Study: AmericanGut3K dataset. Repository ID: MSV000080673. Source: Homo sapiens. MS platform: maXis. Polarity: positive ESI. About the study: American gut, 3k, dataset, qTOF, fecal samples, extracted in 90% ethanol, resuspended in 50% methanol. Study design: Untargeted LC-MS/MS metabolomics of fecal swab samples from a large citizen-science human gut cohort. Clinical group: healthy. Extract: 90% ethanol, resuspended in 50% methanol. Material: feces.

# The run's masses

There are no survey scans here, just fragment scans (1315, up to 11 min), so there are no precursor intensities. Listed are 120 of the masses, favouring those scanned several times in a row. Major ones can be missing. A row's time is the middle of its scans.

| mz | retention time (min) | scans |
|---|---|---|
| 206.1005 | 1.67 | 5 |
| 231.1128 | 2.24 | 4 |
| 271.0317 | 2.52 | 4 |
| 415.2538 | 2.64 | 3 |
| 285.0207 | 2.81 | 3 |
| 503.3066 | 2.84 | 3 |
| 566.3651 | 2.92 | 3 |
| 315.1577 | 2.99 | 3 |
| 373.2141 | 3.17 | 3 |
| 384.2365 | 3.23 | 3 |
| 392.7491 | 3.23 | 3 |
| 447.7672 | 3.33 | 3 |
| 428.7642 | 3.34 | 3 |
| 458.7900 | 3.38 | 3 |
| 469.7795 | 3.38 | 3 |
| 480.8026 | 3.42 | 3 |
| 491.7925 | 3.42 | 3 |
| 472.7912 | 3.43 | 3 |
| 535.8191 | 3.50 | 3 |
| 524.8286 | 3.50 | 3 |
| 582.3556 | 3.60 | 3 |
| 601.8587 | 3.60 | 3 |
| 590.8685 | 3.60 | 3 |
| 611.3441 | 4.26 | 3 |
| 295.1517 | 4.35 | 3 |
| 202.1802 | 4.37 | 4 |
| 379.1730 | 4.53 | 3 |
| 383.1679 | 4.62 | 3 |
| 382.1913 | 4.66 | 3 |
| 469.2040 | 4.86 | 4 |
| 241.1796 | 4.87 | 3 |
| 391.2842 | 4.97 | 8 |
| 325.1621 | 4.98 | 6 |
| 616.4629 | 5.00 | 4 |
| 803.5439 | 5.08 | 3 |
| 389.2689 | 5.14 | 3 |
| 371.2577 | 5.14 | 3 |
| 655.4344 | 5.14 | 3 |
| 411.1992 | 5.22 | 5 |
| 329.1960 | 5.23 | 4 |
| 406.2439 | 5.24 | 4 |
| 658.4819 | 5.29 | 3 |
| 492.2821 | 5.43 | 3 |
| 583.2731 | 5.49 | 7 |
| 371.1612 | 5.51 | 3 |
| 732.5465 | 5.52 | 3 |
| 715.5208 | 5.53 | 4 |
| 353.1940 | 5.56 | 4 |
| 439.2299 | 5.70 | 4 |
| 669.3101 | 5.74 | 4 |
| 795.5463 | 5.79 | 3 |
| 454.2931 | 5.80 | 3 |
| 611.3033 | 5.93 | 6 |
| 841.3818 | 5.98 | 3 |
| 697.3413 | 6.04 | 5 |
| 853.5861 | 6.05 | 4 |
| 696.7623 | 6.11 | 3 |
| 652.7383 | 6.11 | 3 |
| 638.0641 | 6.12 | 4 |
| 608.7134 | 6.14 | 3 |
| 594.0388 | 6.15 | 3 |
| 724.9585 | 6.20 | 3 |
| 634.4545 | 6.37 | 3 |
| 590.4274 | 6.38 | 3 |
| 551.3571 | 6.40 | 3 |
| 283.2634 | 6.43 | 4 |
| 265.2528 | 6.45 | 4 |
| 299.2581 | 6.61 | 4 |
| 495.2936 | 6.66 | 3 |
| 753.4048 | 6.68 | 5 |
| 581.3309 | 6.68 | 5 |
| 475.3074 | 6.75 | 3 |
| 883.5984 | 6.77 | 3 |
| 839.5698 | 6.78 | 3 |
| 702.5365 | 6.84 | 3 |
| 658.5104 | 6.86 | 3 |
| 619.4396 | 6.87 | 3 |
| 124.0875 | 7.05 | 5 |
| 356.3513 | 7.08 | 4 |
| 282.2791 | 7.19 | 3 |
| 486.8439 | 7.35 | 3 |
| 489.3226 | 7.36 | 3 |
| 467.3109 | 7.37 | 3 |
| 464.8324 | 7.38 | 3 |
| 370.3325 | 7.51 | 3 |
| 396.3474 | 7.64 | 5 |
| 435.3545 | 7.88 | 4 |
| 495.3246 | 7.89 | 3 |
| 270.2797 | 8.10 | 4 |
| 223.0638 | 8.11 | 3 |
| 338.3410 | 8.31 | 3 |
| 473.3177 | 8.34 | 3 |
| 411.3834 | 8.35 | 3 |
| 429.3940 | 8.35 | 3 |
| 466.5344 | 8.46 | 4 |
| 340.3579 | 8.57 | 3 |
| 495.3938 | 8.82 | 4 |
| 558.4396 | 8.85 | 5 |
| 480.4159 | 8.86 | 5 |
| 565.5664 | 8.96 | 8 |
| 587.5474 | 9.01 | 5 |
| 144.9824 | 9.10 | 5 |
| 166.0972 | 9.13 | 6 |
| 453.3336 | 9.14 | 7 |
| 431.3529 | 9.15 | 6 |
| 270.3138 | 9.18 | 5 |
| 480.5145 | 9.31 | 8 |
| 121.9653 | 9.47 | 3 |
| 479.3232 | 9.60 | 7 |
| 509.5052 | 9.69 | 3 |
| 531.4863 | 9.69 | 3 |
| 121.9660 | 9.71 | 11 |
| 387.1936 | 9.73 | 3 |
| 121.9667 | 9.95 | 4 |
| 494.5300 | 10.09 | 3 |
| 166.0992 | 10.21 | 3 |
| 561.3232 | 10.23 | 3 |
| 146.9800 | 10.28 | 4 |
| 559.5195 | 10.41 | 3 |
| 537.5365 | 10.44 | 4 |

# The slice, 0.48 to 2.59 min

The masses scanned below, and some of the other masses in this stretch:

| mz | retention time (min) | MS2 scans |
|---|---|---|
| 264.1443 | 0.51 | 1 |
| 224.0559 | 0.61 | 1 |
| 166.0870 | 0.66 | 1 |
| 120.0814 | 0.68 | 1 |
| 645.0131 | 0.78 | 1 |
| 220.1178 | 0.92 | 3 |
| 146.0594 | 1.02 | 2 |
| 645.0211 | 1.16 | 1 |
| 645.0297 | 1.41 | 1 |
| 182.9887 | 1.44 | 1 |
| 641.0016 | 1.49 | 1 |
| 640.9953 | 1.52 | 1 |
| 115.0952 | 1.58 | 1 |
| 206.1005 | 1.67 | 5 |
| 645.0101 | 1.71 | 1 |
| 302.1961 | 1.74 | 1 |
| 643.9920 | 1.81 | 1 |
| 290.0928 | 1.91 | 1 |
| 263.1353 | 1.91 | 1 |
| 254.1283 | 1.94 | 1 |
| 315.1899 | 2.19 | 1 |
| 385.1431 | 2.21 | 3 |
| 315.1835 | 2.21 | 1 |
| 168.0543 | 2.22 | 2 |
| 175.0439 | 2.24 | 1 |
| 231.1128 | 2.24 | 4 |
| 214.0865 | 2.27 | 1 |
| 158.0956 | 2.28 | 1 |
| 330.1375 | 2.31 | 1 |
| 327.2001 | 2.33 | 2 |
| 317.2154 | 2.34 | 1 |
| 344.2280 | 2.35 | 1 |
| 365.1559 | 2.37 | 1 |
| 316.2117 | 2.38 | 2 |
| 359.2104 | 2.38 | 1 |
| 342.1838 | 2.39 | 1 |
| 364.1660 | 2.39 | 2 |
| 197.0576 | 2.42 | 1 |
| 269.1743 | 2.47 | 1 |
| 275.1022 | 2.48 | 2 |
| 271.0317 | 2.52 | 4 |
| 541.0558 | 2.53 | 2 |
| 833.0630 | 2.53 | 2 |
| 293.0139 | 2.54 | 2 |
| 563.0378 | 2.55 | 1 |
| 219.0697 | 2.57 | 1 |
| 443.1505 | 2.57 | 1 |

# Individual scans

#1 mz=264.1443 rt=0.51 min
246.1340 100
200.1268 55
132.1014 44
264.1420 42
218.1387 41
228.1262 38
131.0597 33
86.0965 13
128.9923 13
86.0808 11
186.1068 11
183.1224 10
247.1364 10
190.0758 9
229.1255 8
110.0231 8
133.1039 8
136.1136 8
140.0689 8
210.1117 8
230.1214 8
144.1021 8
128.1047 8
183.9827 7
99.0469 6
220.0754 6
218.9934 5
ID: C11H22NO6+; most likely C11H21NO6 as [M+H]+. No structure assigned. Likely class: Carboxylic acids and derivatives. This scan alone may not settle the call.
Peaks: 264.1420 = C11H22NO6+ (precursor) | 246.1340 = C11H20NO5+ loss of H2O | 218.1387 = C10H20NO4+ loss of CH2O2 | 210.1117 = C11H16NO3+ loss of 3 H2O | 144.1021 = C7H14NO2+ | 132.1014 = C6H14NO2+ | 110.0231 = C5H4NO2+ | 86.0965 = C5H12N+
Candidates for C11H21NO6 [M+H]+, with the chance of each: CC(C)CC(NCC(=O)C(O)C(O)CO)C(=O)O (17%) | CC(C)CC(NCC1(O)OCC(O)C1O)C(=O)O (in silico) (5%) | none of these (78%)

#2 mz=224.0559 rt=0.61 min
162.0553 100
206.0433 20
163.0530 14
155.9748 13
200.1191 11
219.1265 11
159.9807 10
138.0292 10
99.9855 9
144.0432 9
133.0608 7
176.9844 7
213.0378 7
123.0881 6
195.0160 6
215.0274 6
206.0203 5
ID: Best ion formula, uncertain: C10H10NO5+.
Peaks: 162.0553 = C9H8NO2+ loss of CH2O3

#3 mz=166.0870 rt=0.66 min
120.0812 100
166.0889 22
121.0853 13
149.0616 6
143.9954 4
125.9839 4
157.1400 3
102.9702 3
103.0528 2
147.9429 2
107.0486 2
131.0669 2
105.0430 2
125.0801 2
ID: Likely Phenylalanine, NC(Cc1ccccc1)C(=O)O (C9H11NO2, [M+H]+). This scan alone may not settle the call.
Peaks: 120.0812 = C8H10N+ phenylalanine immonium
Candidates for C9H11NO2 [M+H]+, with the chance of each: Phenylalanine, NC(Cc1ccccc1)C(=O)O (72%) | none of these (28%)

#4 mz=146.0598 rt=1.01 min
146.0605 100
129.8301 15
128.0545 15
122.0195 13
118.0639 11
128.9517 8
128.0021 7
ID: Best ion formula, uncertain: C9H8NO+.

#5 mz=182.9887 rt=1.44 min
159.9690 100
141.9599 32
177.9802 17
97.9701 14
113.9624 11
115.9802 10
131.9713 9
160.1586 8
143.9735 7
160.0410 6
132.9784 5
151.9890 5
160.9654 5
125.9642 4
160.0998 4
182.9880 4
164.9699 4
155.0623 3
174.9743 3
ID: Reads as inorganic or metal-containing ion.

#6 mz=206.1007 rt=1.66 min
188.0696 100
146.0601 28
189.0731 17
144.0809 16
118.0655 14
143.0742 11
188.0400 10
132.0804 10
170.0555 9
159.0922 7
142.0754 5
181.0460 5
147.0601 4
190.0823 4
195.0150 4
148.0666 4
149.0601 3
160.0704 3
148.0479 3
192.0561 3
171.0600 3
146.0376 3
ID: Likely Tryptophan, NC(Cc1c[nH]c2ccccc12)C(=O)O (C11H12N2O2, [M+H]+). Likely class: Indoles and derivatives. What was isolated is the M+1 isotope of that ion.

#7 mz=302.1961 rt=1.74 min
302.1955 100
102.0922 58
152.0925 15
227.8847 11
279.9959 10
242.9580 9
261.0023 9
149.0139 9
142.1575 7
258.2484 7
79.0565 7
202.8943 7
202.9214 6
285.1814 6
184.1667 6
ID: Best ion formula, uncertain: C15H28NO5+.

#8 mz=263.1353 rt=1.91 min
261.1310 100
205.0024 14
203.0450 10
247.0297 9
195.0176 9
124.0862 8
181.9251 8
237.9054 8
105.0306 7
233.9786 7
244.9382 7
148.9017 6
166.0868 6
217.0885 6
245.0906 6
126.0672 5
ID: Best ion formula, uncertain: C12H20N2NaO3+. This ion alone may not settle the call.

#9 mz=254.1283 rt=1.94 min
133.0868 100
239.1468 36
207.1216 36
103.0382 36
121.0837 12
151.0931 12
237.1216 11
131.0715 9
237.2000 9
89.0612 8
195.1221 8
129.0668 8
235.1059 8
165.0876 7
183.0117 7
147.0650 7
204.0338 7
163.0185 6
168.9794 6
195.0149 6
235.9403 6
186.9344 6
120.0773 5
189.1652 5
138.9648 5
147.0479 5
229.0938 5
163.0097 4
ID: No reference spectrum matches. No confident formula. Small ions: 133.0868 C6H13O3+. Commonly read as 133.0868 (polyethylene glycol unit), though other structures fit.

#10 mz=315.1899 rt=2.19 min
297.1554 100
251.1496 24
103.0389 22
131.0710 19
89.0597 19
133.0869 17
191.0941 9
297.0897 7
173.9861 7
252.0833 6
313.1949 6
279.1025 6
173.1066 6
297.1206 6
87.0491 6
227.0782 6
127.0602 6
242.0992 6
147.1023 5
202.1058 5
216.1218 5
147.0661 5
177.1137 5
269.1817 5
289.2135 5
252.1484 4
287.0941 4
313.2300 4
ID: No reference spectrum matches. Candidate ion formulas, none certain: C15H27N2O5+ 0.30. Small ions: 147.1023 C7H15O3+, 133.0869 C6H13O3+, 131.0710 C6H11O3+, 103.0389 C4H7O3+, 89.0597 C4H9O2+. Commonly read as 133.0869 (polyethylene glycol unit), 89.0597 (polyethylene glycol unit), though other structures fit.

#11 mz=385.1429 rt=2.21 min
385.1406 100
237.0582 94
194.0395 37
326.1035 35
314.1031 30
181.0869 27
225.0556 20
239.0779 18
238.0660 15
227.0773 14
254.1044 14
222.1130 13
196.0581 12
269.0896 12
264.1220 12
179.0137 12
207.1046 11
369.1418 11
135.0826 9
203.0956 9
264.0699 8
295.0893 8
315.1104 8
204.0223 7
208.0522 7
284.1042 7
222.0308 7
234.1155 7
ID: Best ion formula, uncertain: C17H25N2O6S+. This scan alone may not settle the call.
Peaks: 385.1406 = C17H25N2O6S+ (precursor) | 295.0893 = C17H15N2OS+ | 269.0896 = C12H15NO6+• | 264.1220 = C14H18NO4+ | 264.0699 = C13H14NO3S+ | 254.1044 = C9H20NO5S+ | 238.0660 = C12H14O3S+• | 237.0582 = C12H13O3S+ | 234.1155 = C10H20NO3S+ | 227.0773 = C14H13NS+• | 225.0556 = C14H9O3+ | 222.1130 = C12H16NO3+ | 207.1046 = C9H19O3S+ | 194.0395 = C10H10O2S+• | 181.0869 = C10H13O3+

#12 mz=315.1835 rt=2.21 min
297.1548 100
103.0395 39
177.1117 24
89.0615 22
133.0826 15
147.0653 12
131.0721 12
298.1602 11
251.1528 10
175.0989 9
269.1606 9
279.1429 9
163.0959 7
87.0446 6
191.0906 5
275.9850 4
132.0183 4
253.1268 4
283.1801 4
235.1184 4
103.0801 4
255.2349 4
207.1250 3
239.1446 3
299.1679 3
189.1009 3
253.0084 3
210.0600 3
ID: Probably not a sample metabolite as such: magnesium adduct ion, MgC15H31O3S+.

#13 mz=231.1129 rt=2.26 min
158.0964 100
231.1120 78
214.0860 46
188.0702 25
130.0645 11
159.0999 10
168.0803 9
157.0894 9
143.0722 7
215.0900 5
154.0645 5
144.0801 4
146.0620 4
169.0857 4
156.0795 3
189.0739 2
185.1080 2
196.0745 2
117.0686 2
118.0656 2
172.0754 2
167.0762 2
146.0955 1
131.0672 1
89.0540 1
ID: [M+H]+ of Tetrahydroharman-3-carboxylic acid (C13H14N2O2); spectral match. CC1NC(C(=O)O)Cc2c1[nH]c1ccccc21. (Alkaloids and derivatives > Harmala alkaloids).
Peaks: 231.1120 = C13H15N2O2+ (precursor) | 214.0860 = C13H12NO2+ loss of NH3 | 196.0745 = C13H10NO+ loss of H2O + NH3 | 188.0702 = C11H10NO2+ loss of C2H5N | 168.0803 = C12H10N+ loss of CH5NO2 | 158.0964 = C11H12N+ loss of C2H3NO2 | 154.0645 = C11H8N+ loss of C2H7NO2 | 144.0801 = C10H10N+ loss of C3H5NO2 | 130.0645 = C9H8N+ indolylmethyl (quinolinium)

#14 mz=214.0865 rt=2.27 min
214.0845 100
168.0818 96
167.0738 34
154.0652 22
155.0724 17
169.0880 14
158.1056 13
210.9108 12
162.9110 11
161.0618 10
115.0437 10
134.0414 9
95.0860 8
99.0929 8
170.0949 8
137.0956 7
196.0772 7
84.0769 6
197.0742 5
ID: Appears at about the same time as scan 13, and the two masses fit one molecule, C13H14N2O2, as [M+H]+ there and [M+H-NH3]+ here. Without that clue: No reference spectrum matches. Candidate ion formulas, none certain: C13H12NO2+ 0.95. If right, neutral C13H11NO2, [M+H]+. Under C13H12NO2+: assigned product ions: 168.0818 C12H10N+, 154.0652 C11H8N+. Precursor loses CH2O2 to 168.0818, C2H4O2 to 154.0652.

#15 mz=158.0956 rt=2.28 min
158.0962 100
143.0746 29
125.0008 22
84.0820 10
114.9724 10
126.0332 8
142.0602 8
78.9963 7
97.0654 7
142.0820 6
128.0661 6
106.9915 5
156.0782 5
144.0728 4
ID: Best ion formula, uncertain: C11H12N+. Possibly formed in the source.

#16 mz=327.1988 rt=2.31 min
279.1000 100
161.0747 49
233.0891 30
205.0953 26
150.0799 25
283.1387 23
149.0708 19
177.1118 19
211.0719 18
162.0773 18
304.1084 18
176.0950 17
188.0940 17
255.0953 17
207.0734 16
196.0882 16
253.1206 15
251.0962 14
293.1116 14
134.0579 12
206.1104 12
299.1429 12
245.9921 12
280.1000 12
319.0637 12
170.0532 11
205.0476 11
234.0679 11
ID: Best ion formula, uncertain: C14H31O8+. This scan alone may not settle the call. Much of the strong signal is not assigned to this ion.

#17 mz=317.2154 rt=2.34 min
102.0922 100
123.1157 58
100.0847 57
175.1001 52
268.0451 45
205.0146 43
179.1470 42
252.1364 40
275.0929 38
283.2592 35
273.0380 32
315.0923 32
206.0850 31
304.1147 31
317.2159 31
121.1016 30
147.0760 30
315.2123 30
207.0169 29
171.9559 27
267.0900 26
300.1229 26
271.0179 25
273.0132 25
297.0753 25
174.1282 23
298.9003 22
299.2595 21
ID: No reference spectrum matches. No confident formula. Small ions: 102.0922 C5H12NO+.

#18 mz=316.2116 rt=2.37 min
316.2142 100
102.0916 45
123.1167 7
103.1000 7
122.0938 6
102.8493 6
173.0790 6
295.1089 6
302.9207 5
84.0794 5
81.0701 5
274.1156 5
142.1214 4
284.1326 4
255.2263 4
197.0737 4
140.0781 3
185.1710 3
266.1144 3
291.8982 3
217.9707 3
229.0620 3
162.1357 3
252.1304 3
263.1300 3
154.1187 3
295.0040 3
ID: C16H30NO5+; most likely C16H29NO5 as [M+H]+. No structure assigned. This scan alone may not settle the call.
Peaks: 316.2142 = C16H30NO5+ (precursor) | 123.1167 = C9H15+ | 102.0916 = C5H12NO+ | 81.0701 = C6H9+
Candidates for C16H29NO5 [M+H]+, with the chance of each: COC(=O)CCC(=O)OCCN1C(C)(C)CC(O)CC1(C)C (9%) | CC1(C)CC(OC(=O)CCCC(=O)O)CC(C)(C)N1CCO (in silico) (3%) | none of these (88%)

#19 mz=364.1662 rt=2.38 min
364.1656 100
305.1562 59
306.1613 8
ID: The ion is C21H22N3O3+. This scan alone may not settle the call.

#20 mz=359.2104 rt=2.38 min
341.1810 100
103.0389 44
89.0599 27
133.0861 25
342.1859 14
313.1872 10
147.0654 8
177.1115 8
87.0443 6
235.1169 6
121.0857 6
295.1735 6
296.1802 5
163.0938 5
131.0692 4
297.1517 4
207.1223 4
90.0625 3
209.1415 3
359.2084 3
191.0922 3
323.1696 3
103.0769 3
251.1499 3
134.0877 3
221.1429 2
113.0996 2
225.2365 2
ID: Probably not a sample metabolite as such: magnesium adduct ion, MgC17H35O4S+.

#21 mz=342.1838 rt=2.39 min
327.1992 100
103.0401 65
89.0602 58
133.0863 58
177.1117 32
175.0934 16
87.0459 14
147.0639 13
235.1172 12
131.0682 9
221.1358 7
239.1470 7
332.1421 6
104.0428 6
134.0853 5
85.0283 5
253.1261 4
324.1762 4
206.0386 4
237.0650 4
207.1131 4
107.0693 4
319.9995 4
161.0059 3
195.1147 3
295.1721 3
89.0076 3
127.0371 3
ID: Probably not a sample metabolite as such: magnesium adduct ion, MgC18H28N3S+.

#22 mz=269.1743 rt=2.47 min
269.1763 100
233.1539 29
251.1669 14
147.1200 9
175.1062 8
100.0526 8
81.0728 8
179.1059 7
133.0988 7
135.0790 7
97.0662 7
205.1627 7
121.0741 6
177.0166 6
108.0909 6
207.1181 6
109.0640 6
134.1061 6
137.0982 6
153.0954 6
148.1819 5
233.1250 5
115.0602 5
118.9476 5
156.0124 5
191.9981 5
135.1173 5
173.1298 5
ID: C15H25O4+; most likely C15H24O4 as [M+H]+. No structure assigned.

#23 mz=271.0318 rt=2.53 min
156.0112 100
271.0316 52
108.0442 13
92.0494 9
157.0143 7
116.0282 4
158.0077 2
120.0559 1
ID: [M+H]+ of sulfamethizole (C9H10N4O2S2); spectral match. Cc1nnc(NS(=O)(=O)c2ccc(N)cc2)s1. Class: Benzenoids / Benzene and substituted derivatives.
Peaks: 271.0316 = C9H11N4O2S2+ (precursor) | 156.0112 = C6H6NO2S+ (*S(=O)(=O)c1ccc(N)cc1) | 116.0282 = C3H6N3S+ | 108.0442 = C6H6NO+ | 92.0494 = C6H6N+ (*c1ccc(N)cc1)

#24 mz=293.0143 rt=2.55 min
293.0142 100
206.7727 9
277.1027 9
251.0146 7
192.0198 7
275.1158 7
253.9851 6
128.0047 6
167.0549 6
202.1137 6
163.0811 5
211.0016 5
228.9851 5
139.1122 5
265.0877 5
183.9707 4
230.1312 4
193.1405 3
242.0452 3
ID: Appears at about the same time as scan 23, and together they fit one molecule, C9H10N4O2S2, as [M+H]+ there and [M+Na]+ here. The ion is then C9H10N4NaO2S2+.

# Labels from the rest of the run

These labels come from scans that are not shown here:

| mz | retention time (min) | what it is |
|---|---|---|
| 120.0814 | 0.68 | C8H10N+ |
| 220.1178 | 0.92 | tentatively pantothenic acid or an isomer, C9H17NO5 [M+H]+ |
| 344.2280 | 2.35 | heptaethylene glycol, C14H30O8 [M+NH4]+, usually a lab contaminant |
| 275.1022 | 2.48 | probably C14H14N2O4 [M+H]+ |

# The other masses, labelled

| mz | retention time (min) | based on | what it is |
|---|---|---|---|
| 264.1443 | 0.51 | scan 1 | probably C11H21NO6 [M+H]+ |
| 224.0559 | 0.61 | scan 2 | tentatively C10H10NO5+ |
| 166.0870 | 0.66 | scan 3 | likely Phenylalanine, C9H11NO2 [M+H]+ |
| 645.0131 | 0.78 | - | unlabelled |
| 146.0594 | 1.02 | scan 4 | tentatively C9H8NO+ |
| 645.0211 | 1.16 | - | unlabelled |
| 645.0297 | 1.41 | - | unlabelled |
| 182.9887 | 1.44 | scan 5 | probably an inorganic or metal-containing ion |
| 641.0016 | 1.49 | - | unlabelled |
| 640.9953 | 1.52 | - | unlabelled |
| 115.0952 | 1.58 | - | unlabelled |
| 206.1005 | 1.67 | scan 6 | perhaps an isotope peak of C11H13N2O2+ |
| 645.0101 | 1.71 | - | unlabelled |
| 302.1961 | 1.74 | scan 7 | tentatively C15H28NO5+ |
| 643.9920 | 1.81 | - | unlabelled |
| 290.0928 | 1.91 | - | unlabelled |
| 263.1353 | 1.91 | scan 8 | tentatively C12H20N2NaO3+ |
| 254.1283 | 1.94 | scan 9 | unlabelled |
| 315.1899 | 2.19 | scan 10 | unlabelled |
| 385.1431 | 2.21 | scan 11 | tentatively C17H25N2O6S+ |
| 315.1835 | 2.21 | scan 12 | probably a magnesium adduct ion |
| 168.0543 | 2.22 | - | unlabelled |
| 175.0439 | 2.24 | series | probably a PEG-type polymer or detergent, in a series 44.026 Da apart in neutral mass |
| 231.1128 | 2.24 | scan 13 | putatively Tetrahydroharman-3-carboxylic acid, C13H14N2O2 [M+H]+ |
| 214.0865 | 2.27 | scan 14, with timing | probably [M+H-NH3]+ of the molecule that gives 231.1128 (putatively Tetrahydroharman-3-carboxylic acid) |
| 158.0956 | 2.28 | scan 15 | tentatively C11H12N+ |
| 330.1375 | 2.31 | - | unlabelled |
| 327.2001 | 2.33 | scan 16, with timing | probably [M+H]+ of the molecule that gives 344.2280 (heptaethylene glycol), usually a lab contaminant |
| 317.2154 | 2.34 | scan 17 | unlabelled |
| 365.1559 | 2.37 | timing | probably [M+K]+ of the molecule that gives 344.2280 (heptaethylene glycol), usually a lab contaminant |
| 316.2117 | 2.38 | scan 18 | probably C16H29NO5 [M+H]+ |
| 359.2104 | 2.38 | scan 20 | probably a magnesium adduct ion |
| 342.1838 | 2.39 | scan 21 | probably a magnesium adduct ion |
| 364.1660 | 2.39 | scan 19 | probably C21H22N3O3+ |
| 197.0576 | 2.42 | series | probably a PEG-type polymer or detergent, in a series 44.026 Da apart in neutral mass |
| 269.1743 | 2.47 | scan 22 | probably C15H24O4 [M+H]+ |
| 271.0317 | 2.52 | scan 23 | putatively sulfamethizole, C9H10N4O2S2 [M+H]+, often an added standard |
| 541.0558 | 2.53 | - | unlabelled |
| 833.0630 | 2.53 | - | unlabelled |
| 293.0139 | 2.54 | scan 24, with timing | probably [M+Na]+ of the molecule that gives 271.0317 (putatively sulfamethizole), often an added standard |
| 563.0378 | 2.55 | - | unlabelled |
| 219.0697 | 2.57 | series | probably a PEG-type polymer or detergent, in a series 44.026 Da apart in neutral mass |
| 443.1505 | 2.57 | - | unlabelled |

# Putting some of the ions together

- At 2.24 min, 2 masses probably come from one molecule, putatively Tetrahydroharman-3-carboxylic acid (C13H14N2O2): 231.1128 [M+H]+ and 214.0865 [M+H-NH3]+.
- At 2.35 min, 3 masses probably come from one molecule, heptaethylene glycol (C14H30O8), usually a lab contaminant: 344.2280 [M+NH4]+, 327.2001 [M+H]+ and 365.1559 [M+K]+.
- At 2.52 min, 2 masses probably come from one molecule, putatively sulfamethizole (C9H10N4O2S2), often an added standard: 271.0317 [M+H]+ and 293.0139 [M+Na]+.